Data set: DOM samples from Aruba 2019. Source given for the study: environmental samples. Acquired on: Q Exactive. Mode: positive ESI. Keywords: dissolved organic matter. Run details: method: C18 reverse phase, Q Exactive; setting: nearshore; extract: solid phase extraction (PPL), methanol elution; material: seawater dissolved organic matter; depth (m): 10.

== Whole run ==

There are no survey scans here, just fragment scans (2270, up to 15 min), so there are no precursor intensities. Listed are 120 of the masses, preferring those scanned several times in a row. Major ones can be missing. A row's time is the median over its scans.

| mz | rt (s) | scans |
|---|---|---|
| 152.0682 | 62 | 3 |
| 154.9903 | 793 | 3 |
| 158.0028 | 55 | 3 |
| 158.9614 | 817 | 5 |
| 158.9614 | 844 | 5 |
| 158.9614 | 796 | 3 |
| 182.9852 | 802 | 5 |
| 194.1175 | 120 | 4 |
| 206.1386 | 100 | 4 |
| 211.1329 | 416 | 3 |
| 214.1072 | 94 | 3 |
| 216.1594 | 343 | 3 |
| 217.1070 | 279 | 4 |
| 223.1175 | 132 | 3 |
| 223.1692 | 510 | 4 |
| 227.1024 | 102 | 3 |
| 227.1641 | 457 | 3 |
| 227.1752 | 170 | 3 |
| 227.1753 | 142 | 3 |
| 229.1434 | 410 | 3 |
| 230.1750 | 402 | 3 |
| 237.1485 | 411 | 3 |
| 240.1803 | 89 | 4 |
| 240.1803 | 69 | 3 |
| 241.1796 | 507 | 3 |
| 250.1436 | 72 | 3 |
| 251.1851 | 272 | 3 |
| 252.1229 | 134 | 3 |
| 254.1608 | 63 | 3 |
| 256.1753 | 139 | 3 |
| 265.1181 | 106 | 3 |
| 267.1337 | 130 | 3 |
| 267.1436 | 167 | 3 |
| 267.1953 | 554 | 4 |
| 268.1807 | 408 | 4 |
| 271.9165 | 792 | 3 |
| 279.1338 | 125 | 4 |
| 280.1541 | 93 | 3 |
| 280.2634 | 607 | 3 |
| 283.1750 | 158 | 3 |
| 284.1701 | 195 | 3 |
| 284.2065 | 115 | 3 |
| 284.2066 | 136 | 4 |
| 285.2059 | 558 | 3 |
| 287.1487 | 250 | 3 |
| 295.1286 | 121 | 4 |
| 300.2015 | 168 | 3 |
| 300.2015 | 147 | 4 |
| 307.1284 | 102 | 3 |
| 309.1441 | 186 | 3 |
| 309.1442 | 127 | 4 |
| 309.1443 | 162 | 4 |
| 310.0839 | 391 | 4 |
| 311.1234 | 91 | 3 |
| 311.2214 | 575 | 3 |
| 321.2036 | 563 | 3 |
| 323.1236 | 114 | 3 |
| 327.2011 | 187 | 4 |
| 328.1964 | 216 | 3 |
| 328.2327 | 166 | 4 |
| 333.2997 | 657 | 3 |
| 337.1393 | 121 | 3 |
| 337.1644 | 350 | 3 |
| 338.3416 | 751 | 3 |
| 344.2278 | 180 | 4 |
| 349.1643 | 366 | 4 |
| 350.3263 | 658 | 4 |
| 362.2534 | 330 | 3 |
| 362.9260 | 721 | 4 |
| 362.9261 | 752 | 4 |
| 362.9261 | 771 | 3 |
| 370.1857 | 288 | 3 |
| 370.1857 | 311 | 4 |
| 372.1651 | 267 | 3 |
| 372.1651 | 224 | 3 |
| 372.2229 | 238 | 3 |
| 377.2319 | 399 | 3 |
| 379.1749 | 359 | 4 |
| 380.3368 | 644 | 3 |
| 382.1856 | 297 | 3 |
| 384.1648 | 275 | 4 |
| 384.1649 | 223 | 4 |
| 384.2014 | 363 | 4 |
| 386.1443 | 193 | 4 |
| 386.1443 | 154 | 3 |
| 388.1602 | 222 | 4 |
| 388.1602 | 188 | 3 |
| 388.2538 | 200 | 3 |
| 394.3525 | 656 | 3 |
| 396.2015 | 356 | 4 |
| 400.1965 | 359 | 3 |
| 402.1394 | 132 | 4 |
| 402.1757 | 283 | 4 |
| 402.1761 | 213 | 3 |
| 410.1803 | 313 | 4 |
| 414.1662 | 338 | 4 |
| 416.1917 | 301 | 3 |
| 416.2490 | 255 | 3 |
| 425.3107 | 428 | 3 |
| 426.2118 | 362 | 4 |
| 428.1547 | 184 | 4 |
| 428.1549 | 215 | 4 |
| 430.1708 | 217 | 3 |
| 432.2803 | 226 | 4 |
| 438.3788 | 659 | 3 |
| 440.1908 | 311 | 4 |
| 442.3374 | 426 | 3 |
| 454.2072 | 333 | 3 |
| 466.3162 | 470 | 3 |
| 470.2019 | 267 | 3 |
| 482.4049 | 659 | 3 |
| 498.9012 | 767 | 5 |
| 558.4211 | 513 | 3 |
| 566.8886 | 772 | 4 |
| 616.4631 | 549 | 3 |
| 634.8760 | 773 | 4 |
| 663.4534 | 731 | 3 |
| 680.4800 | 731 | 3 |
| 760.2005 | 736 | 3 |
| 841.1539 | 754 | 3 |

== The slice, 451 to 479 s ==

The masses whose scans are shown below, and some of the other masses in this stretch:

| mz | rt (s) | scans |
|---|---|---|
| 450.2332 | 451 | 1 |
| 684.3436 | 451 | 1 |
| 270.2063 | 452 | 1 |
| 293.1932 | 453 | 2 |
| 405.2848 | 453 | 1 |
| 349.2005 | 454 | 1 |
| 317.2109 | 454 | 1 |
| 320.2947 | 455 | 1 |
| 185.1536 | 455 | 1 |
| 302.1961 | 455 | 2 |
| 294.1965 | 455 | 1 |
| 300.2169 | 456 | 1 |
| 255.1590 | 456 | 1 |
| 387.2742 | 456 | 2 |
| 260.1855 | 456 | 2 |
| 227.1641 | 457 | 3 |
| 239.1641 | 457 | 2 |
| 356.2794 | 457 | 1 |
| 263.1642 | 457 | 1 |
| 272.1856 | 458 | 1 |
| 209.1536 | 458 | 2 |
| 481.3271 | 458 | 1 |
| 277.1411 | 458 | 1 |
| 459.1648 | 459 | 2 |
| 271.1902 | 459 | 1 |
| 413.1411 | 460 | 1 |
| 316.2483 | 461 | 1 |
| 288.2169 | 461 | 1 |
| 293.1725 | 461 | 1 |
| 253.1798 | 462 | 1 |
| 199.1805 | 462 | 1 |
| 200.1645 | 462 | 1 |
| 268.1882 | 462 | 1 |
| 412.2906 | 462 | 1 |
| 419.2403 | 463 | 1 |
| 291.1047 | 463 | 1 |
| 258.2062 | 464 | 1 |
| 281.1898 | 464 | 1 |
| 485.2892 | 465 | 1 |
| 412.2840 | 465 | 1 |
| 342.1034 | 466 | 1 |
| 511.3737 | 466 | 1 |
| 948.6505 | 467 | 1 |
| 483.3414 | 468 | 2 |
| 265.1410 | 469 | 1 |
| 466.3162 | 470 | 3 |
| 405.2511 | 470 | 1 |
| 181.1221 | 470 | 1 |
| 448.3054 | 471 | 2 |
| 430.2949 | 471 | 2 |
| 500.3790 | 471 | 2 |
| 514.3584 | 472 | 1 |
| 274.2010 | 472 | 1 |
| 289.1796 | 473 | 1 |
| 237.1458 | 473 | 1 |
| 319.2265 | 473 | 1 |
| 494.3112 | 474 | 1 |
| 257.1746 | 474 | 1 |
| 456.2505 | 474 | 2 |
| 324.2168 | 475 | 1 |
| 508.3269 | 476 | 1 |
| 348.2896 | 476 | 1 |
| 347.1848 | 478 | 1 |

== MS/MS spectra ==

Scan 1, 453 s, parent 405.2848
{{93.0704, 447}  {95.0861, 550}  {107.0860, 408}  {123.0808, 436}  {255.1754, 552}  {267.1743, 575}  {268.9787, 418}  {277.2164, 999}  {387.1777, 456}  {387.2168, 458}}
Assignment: Ion C21H41O7+, likely [M+H]+ of C21H40O7; structure open. This scan alone may not settle the call.
Assigned peaks:
  93.0704 C7H9+
  95.0861 C7H11+
  107.0860 C8H11+
  123.0808 C8H11O+
  277.2164 C18H29O2+

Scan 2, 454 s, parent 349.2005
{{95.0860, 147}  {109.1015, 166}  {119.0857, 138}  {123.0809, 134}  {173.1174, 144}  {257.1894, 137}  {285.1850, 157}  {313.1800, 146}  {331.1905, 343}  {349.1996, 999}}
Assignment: Ion C20H29O5+, likely [M+H]+ of C20H28O5; structure open.
Assigned peaks:
  95.0860 C7H11+
  109.1015 C8H13+
  119.0857 C9H11+
  123.0809 C8H11O+
  173.1174 C9H17O3+
  285.1850 C19H25O2+ (loss of CH2O2 + H2O)
  313.1800 C20H25O3+ (loss of 2 H2O)
  331.1905 C20H27O4+ (loss of H2O)
  349.1996 precursor

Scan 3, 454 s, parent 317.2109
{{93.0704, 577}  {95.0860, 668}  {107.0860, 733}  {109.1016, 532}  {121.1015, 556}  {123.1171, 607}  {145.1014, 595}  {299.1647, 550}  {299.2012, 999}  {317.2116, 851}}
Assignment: Ion formula C20H29O3+; adduct and structure open.
Assigned peaks:
  93.0704 C7H9+
  95.0860 C7H11+
  107.0860 C8H11+
  109.1016 C8H13+
  121.1015 C9H13+
  123.1171 C9H15+
  145.1014 C11H13+
  299.2012 C20H27O2+ (loss of H2O)
  317.2116 precursor

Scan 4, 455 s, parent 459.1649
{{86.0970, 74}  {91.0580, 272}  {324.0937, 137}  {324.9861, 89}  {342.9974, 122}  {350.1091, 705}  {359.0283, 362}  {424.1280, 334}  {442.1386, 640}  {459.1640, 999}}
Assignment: Neutral losses: NH3 to 442.1386, H2O + NH3 to 424.1280. Small ions: 86.0970 C5H12N+. No confident formula. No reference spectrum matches.

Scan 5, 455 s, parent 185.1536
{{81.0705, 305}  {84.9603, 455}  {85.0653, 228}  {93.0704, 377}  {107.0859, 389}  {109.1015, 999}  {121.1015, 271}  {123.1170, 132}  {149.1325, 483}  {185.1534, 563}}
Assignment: Ion C11H21O2+, likely [M+H]+ of C11H20O2; structure open.
Assigned peaks:
  81.0705 C6H9+
  85.0653 C5H9O+
  93.0704 C7H9+
  107.0859 C8H11+
  109.1015 C8H13+ (loss of C3H8O2)
  121.1015 C9H13+
  123.1170 C9H15+ (loss of C2H6O2)
  149.1325 C11H17+ (loss of 2 H2O)
  185.1534 precursor

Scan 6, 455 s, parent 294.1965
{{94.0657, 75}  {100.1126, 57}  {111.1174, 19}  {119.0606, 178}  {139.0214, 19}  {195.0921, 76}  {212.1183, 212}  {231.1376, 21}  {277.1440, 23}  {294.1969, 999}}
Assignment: Ion C19H24N3+, likely [M+H]+ of C19H23N3; structure open.
Assigned peaks:
  94.0657 C6H8N+
  100.1126 C6H14N+
  111.1174 C8H15+
  119.0606 C7H7N2+
  195.0921 C13H11N2+ (loss of C6H13N)
  212.1183 C13H14N3+ (loss of C6H10)
  294.1969 precursor
Ranked candidates for C19H23N3 [M+H]+:
  2-cyclohexyl-1,3-diphenylguanidine, c1ccc(NC(=NC2CCCCC2)Nc2ccccc2)cc1: 0.30
  none of these: 0.70

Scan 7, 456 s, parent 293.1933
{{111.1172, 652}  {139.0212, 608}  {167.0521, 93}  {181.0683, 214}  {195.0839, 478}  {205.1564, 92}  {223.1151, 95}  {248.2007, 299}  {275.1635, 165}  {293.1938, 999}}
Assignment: Ion formula C18H29OS+; adduct and structure open. This scan alone may not settle the call.
Assigned peaks:
  111.1172 C8H15+
  139.0212 C7H7OS+
  167.0521 C9H11OS+
  181.0683 C10H13OS+
  195.0839 C11H15OS+ (loss of C7H14)
  223.1151 C13H19OS+ (loss of C5H10)
  293.1938 precursor

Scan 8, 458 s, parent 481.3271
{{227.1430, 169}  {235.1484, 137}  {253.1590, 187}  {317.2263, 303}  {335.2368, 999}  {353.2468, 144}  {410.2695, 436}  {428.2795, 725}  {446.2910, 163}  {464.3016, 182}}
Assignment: [M+NH4]+ of C26H41NO6; a weak lead is 7-oxo-glycodeoxycholate, CC(CCC(=O)NCC(=O)O)C1CCC2C3C(=O)CC4CC(O)CCC4(C)C3CC(O)C12C or something close to it.
Assigned peaks:
  227.1430 C16H19O+
  235.1484 C18H19+
  253.1590 C18H21O+
  317.2263 C24H29+
  335.2368 C24H31O+
  410.2695 C26H36NO3+
  428.2795 C26H38NO4+ (loss of 2 H2O + NH3)
  446.2910 C26H40NO5+ (loss of H2O + NH3)
  464.3016 C26H42NO6+ (loss of NH3)
Ranked candidates for C26H41NO6 [M+NH4]+:
  7-oxo-glycodeoxycholate, CC(CCC(=O)NCC(=O)O)C1CCC2C3C(=O)CC4CC(O)CCC4(C)C3CC(O)C12C: 0.41
  none of these: 0.59

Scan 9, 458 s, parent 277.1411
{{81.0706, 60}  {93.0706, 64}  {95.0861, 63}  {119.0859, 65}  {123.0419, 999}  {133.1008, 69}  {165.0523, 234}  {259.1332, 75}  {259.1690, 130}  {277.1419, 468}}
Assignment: Ion C14H22NaO4+, likely [M+Na]+ of C14H22O4; structure open.
Assigned peaks:
  81.0706 C6H9+
  93.0706 C7H9+
  95.0861 C7H11+
  119.0859 C9H11+
  123.0419 C5H8NaO2+
  133.1008 C10H13+
  165.0523 C7H10NaO3+
  277.1419 precursor

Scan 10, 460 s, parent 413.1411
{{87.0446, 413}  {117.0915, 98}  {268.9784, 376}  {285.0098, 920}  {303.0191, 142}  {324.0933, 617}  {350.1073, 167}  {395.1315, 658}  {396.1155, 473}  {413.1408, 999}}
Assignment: Neutral losses: NH3 to 396.1155, H2O to 395.1315. Small ions: 117.0915 C6H13O2+, 87.0446 C4H7O2+. Candidate ion formulas, none certain: C15H29N2O7S2+ 0.31. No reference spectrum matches.

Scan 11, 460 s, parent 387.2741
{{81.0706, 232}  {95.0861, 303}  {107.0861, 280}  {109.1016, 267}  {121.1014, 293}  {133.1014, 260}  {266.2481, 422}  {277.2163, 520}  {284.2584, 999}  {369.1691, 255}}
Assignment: Tentative composition C21H39O6+. This scan alone may not settle the call.
Assigned peaks:
  81.0706 C6H9+
  95.0861 C7H11+
  107.0861 C8H11+
  109.1016 C8H13+
  121.1014 C9H13+
  133.1014 C10H13+
  277.2163 C18H29O2+

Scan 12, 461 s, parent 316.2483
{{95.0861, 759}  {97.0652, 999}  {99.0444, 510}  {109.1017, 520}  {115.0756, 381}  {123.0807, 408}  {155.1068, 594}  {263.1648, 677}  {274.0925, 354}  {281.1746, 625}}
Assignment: Ion C17H34NO4+, likely [M+NH4]+ of C17H30O4; structure open.
Assigned peaks:
  95.0861 C7H11+
  97.0652 C6H9O+
  99.0444 C5H7O2+
  109.1017 C8H13+
  115.0756 C6H11O2+
  123.0807 C8H11O+
  155.1068 C9H15O2+

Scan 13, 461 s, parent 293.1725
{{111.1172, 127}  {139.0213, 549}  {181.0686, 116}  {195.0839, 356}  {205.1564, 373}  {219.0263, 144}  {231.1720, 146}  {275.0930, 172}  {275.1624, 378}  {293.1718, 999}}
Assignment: Ion C15H26NaO4+, likely [M+Na]+ of C15H26O4; structure open. This scan alone may not settle the call.
Assigned peaks:
  111.1172 C8H15+
  205.1564 C12H22NaO+ (loss of C3H4O3)
  231.1720 C14H24NaO+ (loss of CH2O3)
  275.1624 C15H24NaO3+ (loss of H2O)
  293.1718 precursor

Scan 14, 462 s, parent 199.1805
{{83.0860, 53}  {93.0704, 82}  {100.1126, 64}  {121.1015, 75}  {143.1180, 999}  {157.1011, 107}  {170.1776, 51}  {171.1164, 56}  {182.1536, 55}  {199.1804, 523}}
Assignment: Ion C11H23N2O+, likely [M+H]+ of C11H22N2O; structure open.
Assigned peaks:
  83.0860 C6H11+
  93.0704 C7H9+
  100.1126 C6H14N+ (loss of C5H9NO)
  121.1015 C9H13+
  143.1180 C7H15N2O+ (loss of C4H8)
  182.1536 C11H20NO+ (loss of NH3)
  199.1804 precursor

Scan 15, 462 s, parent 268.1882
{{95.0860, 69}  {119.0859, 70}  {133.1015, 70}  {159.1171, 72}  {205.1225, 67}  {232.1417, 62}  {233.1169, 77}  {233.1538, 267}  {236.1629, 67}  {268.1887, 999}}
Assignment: Neutral losses: CH4O to 236.1629. No confident formula. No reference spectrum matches.

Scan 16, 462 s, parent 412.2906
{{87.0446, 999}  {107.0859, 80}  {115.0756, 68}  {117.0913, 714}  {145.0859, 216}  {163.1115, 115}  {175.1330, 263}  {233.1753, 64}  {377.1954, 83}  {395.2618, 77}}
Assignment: Ion C19H42NO8+, likely [M+NH4]+ of C19H38O8; structure open.
Assigned peaks:
  87.0446 C4H7O2+
  107.0859 C8H11+
  115.0756 C6H11O2+
  117.0913 C6H13O2+
  145.0859 C7H13O3+
  163.1115 C11H15O+
  175.1330 C9H19O3+
  233.1753 C12H25O4+
Ranked candidates for C19H38O8 [M+NH4]+:
  CC(O)COC(C)COC(C)COC(C)COC(C)COC(C)COC=O (in silico): 0.14
  CC(COC(C)COC(C)COC(C)COC(C)COC(C)CO)OC=O (in silico): 0.06
  none of these: 0.80

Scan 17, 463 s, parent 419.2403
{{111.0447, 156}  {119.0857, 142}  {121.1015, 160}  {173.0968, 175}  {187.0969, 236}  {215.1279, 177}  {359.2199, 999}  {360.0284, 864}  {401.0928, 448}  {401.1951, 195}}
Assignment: Neutral losses: C2H4O2 to 359.2199. Small ions: 121.1015 C9H13+, 119.0857 C9H11+, 111.0447 C6H7O2+. No confident formula. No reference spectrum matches.

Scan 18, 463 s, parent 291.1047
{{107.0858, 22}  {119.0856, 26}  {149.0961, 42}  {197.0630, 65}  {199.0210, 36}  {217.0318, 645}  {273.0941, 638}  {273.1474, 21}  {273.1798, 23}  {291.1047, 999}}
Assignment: Tentative composition C16H19O3S+.
Assigned peaks:
  119.0856 C9H11+
  149.0961 C10H13O+
  197.0630 C10H13O2S+ (loss of C6H6O)
  217.0318 C12H9O2S+ (loss of C4H10O)
  273.0941 C16H17O2S+ (loss of H2O)
  291.1047 precursor

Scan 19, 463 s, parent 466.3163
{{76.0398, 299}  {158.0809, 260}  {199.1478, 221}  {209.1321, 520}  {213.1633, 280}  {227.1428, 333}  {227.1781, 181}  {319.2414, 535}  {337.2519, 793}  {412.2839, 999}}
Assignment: Neutral formula C26H43NO6 ([M+H]+); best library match glycocholic acid, SMILES CC(CCC(=O)NCC(=O)O)C1CCC2C3C(O)CC4CC(O)CCC4(C)C3CC(O)C12C. Stereochemistry is not determined.
Assigned peaks:
  76.0398 C2H6NO2+
  158.0809 C7H12NO3+ from *C(C)CCC(=O)NCC(=O)O
  199.1478 C15H19+
  209.1321 C16H17+
  213.1633 C16H21+
  227.1428 C16H19O+
  412.2839 C23H40O6+•

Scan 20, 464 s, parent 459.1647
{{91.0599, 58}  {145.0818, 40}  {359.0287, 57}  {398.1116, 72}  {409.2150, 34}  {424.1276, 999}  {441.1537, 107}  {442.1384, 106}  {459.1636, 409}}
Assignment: Neutral losses: NH3 to 442.1384, H2O + NH3 to 424.1276. No confident formula. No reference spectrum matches.

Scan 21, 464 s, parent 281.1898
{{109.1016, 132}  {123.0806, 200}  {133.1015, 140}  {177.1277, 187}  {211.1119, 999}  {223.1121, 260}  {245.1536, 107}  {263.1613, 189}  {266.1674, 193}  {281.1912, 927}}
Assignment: Ion formula C20H25O+; adduct and structure open.
Assigned peaks:
  109.1016 C8H13+
  123.0806 C8H11O+
  133.1015 C10H13+
  177.1277 C12H17O+
  211.1119 C15H15O+ (loss of C5H10)
  223.1121 C16H15O+ (loss of C4H10)
  266.1674 C19H22O+•
  281.1912 precursor

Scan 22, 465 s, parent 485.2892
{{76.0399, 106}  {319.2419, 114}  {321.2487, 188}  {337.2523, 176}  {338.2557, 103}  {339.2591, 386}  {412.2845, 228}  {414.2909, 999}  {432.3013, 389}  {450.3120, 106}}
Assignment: Tentative composition C29H41O6+. The call may need more than this one scan. Some main peaks are unassigned, so the spectrum may be mixed.

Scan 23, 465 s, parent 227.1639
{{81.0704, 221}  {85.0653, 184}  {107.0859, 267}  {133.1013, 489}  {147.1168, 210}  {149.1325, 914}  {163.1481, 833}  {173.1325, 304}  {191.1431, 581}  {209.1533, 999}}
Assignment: Ion C13H23O3+, likely [M+H]+ of C13H22O3; structure open.
Assigned peaks:
  81.0704 C6H9+
  85.0653 C5H9O+
  107.0859 C8H11+
  133.1013 C10H13+
  147.1168 C11H15+
  149.1325 C11H17+ (loss of C2H6O3)
  163.1481 C12H19+ (loss of CH2O2 + H2O)
  173.1325 C13H17+ (loss of 3 H2O)
  191.1431 C13H19O+ (loss of 2 H2O)
  209.1533 C13H21O2+ (loss of H2O)
Ranked candidates for C13H22O3 [M+H]+:
  tridecane-2,7,12-trione, CC(=O)CCCCC(=O)CCCCC(C)=O: 0.21
  none of these: 0.79

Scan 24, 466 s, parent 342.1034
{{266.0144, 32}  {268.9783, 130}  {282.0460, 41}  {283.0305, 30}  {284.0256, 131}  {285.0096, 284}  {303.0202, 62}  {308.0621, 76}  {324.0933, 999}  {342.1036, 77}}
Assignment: Neutral losses: H2O to 324.0933. Candidate ion formulas, none certain: C21H13FN3O+ 0.13; C15H21ClN3O2S+ 0.08. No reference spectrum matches.

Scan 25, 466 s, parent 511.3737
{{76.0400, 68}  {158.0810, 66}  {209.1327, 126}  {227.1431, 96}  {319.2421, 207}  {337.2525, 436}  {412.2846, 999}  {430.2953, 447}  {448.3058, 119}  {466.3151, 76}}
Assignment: Ion C28H51N2O6+, likely [M+NH4]+ of C28H47NO6; structure open.
Assigned peaks:
  76.0400 C2H6NO2+
  158.0810 C7H12NO3+
  209.1327 C16H17+
  227.1431 C16H19O+
  412.2846 C26H38NO3+
  430.2953 C26H40NO4+
  448.3058 C26H42NO5+

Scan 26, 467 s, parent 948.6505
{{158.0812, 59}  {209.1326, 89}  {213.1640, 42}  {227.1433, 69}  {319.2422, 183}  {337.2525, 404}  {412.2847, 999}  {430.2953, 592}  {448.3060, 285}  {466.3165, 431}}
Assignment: Elutes with scan 19, and the two masses fit one molecule, C26H43NO6, as [M+H]+ there and [2M+NH4]+ here. [2M+NH4]+ of C26H43NO6; best candidate, uncertain: glycocholic acid, CC(CCC(=O)NCC(=O)O)C1CCC2C3C(O)CC4CC(O)CCC4(C)C3CC(O)C12C. Class: Steroids and steroid derivatives. Another ion of the same compound would help confirm this.
Assigned peaks:
  158.0812 C7H12NO3+
  209.1326 C16H17+
  213.1640 C16H21+
  227.1433 C16H19O+
  319.2422 C24H31+
  337.2525 C24H33O+
  412.2847 C26H38NO3+
  430.2953 C26H40NO4+
  448.3060 C26H42NO5+
  466.3165 C26H44NO6+

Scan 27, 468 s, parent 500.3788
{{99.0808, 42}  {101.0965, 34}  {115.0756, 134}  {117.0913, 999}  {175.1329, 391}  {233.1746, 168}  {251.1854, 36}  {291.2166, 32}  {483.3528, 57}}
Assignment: [M+NH4]+ of C24H50O9, probably PPG (8), CC(O)COC(C)COC(C)COC(C)COC(C)COC(C)COC(C)COC(C)CO.
Assigned peaks:
  99.0808 C6H11O+
  115.0756 C6H11O2+
  117.0913 C6H13O2+
  175.1329 C9H19O3+
  233.1746 C12H25O4+
  483.3528 C24H51O9+ (loss of NH3)
Ranked candidates for C24H50O9 [M+NH4]+:
  PPG (8), CC(O)COC(C)COC(C)COC(C)COC(C)COC(C)COC(C)COC(C)CO: 0.77
  OCCCOCCCOCCCOCCCOCCCOCCCOCCCOCCCO: 0.05
  CC(O)COC(C)COC(C)COC(C)COCC(C)OCC(C)OCC(C)OCC(C)O: 0.04
  none of these: 0.14

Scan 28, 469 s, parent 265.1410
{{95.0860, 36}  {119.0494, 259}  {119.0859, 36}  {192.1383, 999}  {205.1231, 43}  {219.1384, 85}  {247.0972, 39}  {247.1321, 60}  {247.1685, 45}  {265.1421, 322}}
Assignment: Tentative composition C13H22NaO4+. Some main peaks are unassigned, so the spectrum may be mixed.

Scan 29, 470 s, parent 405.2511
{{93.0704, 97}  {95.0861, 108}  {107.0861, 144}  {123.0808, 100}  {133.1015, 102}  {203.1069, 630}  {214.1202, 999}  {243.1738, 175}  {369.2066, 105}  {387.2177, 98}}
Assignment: Ion formula C24H34N2NaO2+; adduct and structure open. This scan alone may not settle the call.
Assigned peaks:
  93.0704 C7H9+
  95.0861 C7H11+
  107.0861 C8H11+
  123.0808 C8H11O+
  133.1015 C10H13+
  203.1069 C13H15O2+
  214.1202 C12H17NNaO+
  243.1738 C17H23O+

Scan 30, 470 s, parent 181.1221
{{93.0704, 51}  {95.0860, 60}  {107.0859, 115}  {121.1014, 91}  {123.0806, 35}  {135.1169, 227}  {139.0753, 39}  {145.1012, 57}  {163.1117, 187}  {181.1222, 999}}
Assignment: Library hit: Dihydroactinidiolide; C11H16O2; [M+H]+; CC1(C)CCCC2(C)OC(=O)C=C12. No standard was run, so an isomer is possible.
Assigned peaks:
  93.0704 C7H9+ (loss of C4H8O2)
  95.0860 C7H11+ (loss of C4H6O2)
  107.0859 C8H11+ (loss of C3H6O2)
  121.1014 C9H13+ (loss of C2H4O2)
  123.0806 C8H11O+ (loss of C3H6O)
  135.1169 C10H15+ (loss of CH2O2)
  139.0753 C8H11O2+ (loss of C3H6)
  145.1012 C11H13+ (loss of 2 H2O)
  163.1117 C11H15O+ (loss of H2O)
  181.1222 precursor

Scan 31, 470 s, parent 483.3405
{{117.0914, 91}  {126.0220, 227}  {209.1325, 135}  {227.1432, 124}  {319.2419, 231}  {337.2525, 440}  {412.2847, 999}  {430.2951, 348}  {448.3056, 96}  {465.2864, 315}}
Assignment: Comes out with scan 19, and together they fit one molecule, C26H43NO6, as [M+H]+ there and [M+NH4]+ here. [M+NH4]+ of C26H43NO6; probably glycocholic acid, CC(CCC(=O)NCC(=O)O)C1CCC2C3C(O)CC4CC(O)CCC4(C)C3CC(O)C12C or a near isomer.
Assigned peaks:
  117.0914 C6H13O2+
  209.1325 C16H17+
  227.1432 C16H19O+
  319.2419 C24H31+
  337.2525 C24H33O+
  412.2847 C26H38NO3+
  430.2951 C26H40NO4+ (loss of 2 H2O + NH3)
  448.3056 C26H42NO5+ (loss of H2O + NH3)
Ranked candidates for C26H43NO6 [M+NH4]+:
  glycohyocholic acid, CC(CCC(=O)NCC(=O)O)C1CCC2C3C(O)C(O)C4CC(O)CCC4(C)C3CCC12C: 0.05
  glycocholic acid, CC(CCC(=O)NCC(=O)O)C1CCC2C3C(O)CC4CC(O)CCC4(C)C3CC(O)C12C: 0.05
  CC(CCC(=O)NCC(=O)O)C1CCC2C3(O)CCC4CC(O)CCC4(C)C3CC(O)C12C: 0.04
  none of these: 0.86

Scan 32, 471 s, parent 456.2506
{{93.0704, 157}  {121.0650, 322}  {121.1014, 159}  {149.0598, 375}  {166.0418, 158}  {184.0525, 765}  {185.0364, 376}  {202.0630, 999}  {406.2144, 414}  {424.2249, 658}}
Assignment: Neutral losses: CH4O to 424.2249. Candidate ion formulas, none certain: C23H39NO6P+ 0.90. If right, neutral C23H38NO6P, [M+H]+. Assuming C23H39NO6P+: assigned product ions: 424.2249 C22H35NO5P+, 406.2144 C22H33NO4P+, 202.0630 C8H13NO3P+, 185.0364 C8H10O3P+, 149.0598 C9H9O2+, 121.1014 C9H13+, 121.0650 C8H9O+, 93.0704 C7H9+. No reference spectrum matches.

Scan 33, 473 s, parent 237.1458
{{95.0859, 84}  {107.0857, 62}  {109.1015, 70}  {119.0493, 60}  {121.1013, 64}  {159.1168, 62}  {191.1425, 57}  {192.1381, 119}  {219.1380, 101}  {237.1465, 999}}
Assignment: Tentative composition C12H22NaO3+. The call may need more than this one scan.
Assigned peaks:
  95.0859 C7H11+
  107.0857 C8H11+
  109.1015 C8H13+
  121.1013 C9H13+
  159.1168 C12H15+
  237.1465 precursor

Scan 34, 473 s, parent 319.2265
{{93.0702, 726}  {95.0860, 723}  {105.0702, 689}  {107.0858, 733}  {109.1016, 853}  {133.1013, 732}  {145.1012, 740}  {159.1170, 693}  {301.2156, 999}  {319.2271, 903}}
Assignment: Ion formula C20H31O3+; adduct and structure open.
Assigned peaks:
  93.0702 C7H9+
  95.0860 C7H11+
  105.0702 C8H9+
  107.0858 C8H11+
  109.1016 C8H13+
  133.1013 C10H13+
  145.1012 C11H13+
  159.1170 C12H15+
  319.2271 precursor

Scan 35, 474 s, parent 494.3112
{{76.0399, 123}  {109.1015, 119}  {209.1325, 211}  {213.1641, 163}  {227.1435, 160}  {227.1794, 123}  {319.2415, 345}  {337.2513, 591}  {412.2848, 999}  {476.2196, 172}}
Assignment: Ion C27H44NO7+, likely [M+H]+ of C27H43NO7; structure open.
Assigned peaks:
  76.0399 C2H6NO2+
  109.1015 C8H13+
  209.1325 C16H17+
  213.1641 C16H21+
  227.1435 C16H19O+
  227.1794 C17H23+
  412.2848 C26H38NO3+
Ranked candidates for C27H43NO7 [M+H]+:
  CC(CCC(=O)NCC(=O)O)C1CCC2C3C(O)CC4CC(OC=O)CCC4(C)C3CC(O)C12C (in silico): 0.07
  CC(CCC(=O)NCC(=O)O)C1CCC2C3C(OC=O)CC4CC(O)CCC4(C)C3CC(O)C12C (in silico): 0.03
  none of these: 0.90

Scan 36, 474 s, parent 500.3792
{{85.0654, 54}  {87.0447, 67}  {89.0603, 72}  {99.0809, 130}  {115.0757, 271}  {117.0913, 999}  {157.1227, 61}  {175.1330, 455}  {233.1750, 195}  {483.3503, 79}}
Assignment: [M+NH4]+ of C24H50O9, probably PPG (8), CC(O)COC(C)COC(C)COC(C)COC(C)COC(C)COC(C)COC(C)CO.
Assigned peaks:
  85.0654 C5H9O+
  87.0447 C4H7O2+
  89.0603 C4H9O2+ from *COC(C)CO
  99.0809 C6H11O+
  115.0757 C6H11O2+
  117.0913 C6H13O2+
  157.1227 C9H17O2+
  175.1330 C9H19O3+
  233.1750 C12H25O4+
Ranked candidates for C24H50O9 [M+NH4]+:
  PPG (8), CC(O)COC(C)COC(C)COC(C)COC(C)COC(C)COC(C)COC(C)CO: 0.75
  OCCCOCCCOCCCOCCCOCCCOCCCOCCCOCCCO: 0.05
  CC(O)COC(C)COC(C)COC(C)COCC(C)OCC(C)OCC(C)OCC(C)O: 0.04
  none of these: 0.16

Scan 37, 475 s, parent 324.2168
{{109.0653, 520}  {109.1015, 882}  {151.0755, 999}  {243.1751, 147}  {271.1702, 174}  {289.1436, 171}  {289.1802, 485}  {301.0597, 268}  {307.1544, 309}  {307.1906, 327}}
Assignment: Ion C18H30NO4+, likely [M+NH4]+ of C18H26O4; structure open.
Assigned peaks:
  109.0653 C7H9O+
  109.1015 C8H13+
  151.0755 C9H11O2+
  243.1751 C17H23O+
  271.1702 C18H23O2+ (loss of 2 H2O + NH3)
  289.1802 C18H25O3+ (loss of H2O + NH3)
  307.1906 C18H27O4+ (loss of NH3)

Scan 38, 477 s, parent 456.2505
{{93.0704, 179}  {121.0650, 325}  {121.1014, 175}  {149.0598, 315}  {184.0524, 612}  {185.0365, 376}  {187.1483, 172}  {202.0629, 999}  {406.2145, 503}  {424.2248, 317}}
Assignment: C23H39NO6P+ fits the precursor's mass; [M+H]+ of C23H38NO6P. Structure not assigned.
Assigned peaks:
  93.0704 C7H9+
  121.0650 C8H9O+
  121.1014 C9H13+
  149.0598 C9H9O2+
  185.0365 C8H10O3P+
  187.1483 C14H19+
  202.0629 C8H13NO3P+
  406.2145 C22H33NO4P+
  424.2248 C22H35NO5P+ (loss of CH4O)

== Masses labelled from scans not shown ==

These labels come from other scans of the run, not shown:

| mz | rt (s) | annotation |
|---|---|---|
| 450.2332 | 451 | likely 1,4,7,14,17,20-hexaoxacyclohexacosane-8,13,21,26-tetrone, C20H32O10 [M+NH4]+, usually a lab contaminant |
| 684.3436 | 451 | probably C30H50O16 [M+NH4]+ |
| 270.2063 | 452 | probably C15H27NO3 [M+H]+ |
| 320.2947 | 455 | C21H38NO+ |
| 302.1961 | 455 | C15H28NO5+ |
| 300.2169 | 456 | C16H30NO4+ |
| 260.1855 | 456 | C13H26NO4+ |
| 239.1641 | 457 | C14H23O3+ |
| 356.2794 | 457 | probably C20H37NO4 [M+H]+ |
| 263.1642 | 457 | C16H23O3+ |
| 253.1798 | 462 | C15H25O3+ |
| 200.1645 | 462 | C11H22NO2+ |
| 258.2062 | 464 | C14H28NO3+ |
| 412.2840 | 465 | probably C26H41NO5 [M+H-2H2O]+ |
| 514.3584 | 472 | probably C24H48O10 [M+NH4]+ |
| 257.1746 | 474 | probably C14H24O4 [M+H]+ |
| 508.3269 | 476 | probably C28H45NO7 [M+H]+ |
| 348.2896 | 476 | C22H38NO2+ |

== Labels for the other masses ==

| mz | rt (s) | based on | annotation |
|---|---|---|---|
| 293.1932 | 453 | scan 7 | probably C18H29OS+ |
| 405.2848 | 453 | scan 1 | probably C21H40O7 [M+H]+ |
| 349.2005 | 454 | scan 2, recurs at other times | probably C20H28O5 [M+H]+ (perhaps background, or a peak's tail) |
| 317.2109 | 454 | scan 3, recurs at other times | C20H29O3+ (perhaps background, or a peak's tail) |
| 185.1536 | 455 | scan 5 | probably C11H20O2 [M+H]+ |
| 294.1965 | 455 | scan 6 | probably C19H23N3 [M+H]+ |
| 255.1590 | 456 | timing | probably [M+H]+ of the molecule that gives 277.1411 (C14H22O4) |
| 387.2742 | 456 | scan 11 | tentatively C21H39O6+ |
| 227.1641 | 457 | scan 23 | probably C13H22O3 [M+H]+ |
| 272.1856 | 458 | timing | probably [M+NH4]+ of the molecule that gives 277.1411 (C14H22O4) |
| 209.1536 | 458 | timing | probably [M+H-H2O]+ of the molecule that gives 227.1641 (C13H22O3) |
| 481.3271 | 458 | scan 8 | tentatively 7-oxo-glycodeoxycholate or an isomer, C26H41NO6 [M+NH4]+ |
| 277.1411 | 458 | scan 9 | probably C14H22O4 [M+Na]+ |
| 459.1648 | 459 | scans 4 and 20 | no label |
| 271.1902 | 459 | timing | probably [M+H]+ of the molecule that gives 293.1725 (C15H26O4) |
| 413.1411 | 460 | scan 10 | no label |
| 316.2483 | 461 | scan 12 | probably C17H30O4 [M+NH4]+ |
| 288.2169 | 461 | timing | probably [M+NH4]+ of the molecule that gives 293.1725 (C15H26O4) |
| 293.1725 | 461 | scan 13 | probably C15H26O4 [M+Na]+ |
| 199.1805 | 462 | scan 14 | probably C11H22N2O [M+H]+ |
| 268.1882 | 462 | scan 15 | no label |
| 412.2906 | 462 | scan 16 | probably C19H38O8 [M+NH4]+ |
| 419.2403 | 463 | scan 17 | no label |
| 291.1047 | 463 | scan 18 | tentatively C16H19O3S+ |
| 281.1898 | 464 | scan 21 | C20H25O+ |
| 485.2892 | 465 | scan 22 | tentatively C29H41O6+ (the spectrum may be mixed) |
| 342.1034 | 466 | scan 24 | no label |
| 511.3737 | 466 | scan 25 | probably C28H47NO6 [M+NH4]+ |
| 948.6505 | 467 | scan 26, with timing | probably [2M+NH4]+ of the molecule that gives 466.3162 (putatively glycocholic acid) |
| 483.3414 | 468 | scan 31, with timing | probably [M+NH4]+ of the molecule that gives 466.3162 (putatively glycocholic acid) |
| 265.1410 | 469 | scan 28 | tentatively C13H22NaO4+ (the spectrum may be mixed) |
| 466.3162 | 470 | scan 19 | putatively glycocholic acid, C26H43NO6 [M+H]+ |
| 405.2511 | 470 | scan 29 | probably C24H34N2NaO2+ |
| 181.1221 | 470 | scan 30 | putatively Dihydroactinidiolide, C11H16O2 [M+H]+ |
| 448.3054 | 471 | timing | probably [M+H-H2O]+ of the molecule that gives 466.3162 (putatively glycocholic acid) |
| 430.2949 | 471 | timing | probably [M+H-2H2O]+ of the molecule that gives 466.3162 (putatively glycocholic acid) |
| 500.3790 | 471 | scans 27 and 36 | likely PPG (8), C24H50O9 [M+NH4]+, usually a lab contaminant |
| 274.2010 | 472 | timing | probably [M+NH4]+ of the molecule that gives 257.1746 (C14H24O4) |
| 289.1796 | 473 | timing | probably [M+H-H2O]+ of the molecule that gives 324.2168 (C18H26O4) |
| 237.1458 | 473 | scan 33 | tentatively C12H22NaO3+ |
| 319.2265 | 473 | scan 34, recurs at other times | C20H31O3+ (perhaps background, or a peak's tail) |
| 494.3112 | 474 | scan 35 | probably C27H43NO7 [M+H]+ |
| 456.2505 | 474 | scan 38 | probably C23H38NO6P [M+H]+ |
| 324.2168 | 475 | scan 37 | probably C18H26O4 [M+NH4]+ |
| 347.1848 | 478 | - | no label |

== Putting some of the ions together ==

- At 457 s, 2 masses probably come from one molecule, C13H22O3: 227.1641 [M+H]+ and 209.1536 [M+H-H2O]+.
- At 458 s, 3 masses probably come from one molecule, C14H22O4: 277.1411 [M+Na]+, 255.1590 [M+H]+ and 272.1856 [M+NH4]+.
- At 461 s, 3 masses probably come from one molecule, C15H26O4: 293.1725 [M+Na]+, 271.1902 [M+H]+ and 288.2169 [M+NH4]+.
- At 470 s, 5 masses probably come from one molecule, putatively glycocholic acid (C26H43NO6): 466.3162 [M+H]+, 483.3414 [M+NH4]+, 448.3054 [M+H-H2O]+, 430.2949 [M+H-2H2O]+ and 948.6505 [2M+NH4]+.
- At 474 s, 2 masses probably come from one molecule, C14H24O4: 257.1746 [M+H]+ and 274.2010 [M+NH4]+.
- At 475 s, 2 masses probably come from one molecule, C18H26O4: 324.2168 [M+NH4]+ and 289.1796 [M+H-H2O]+.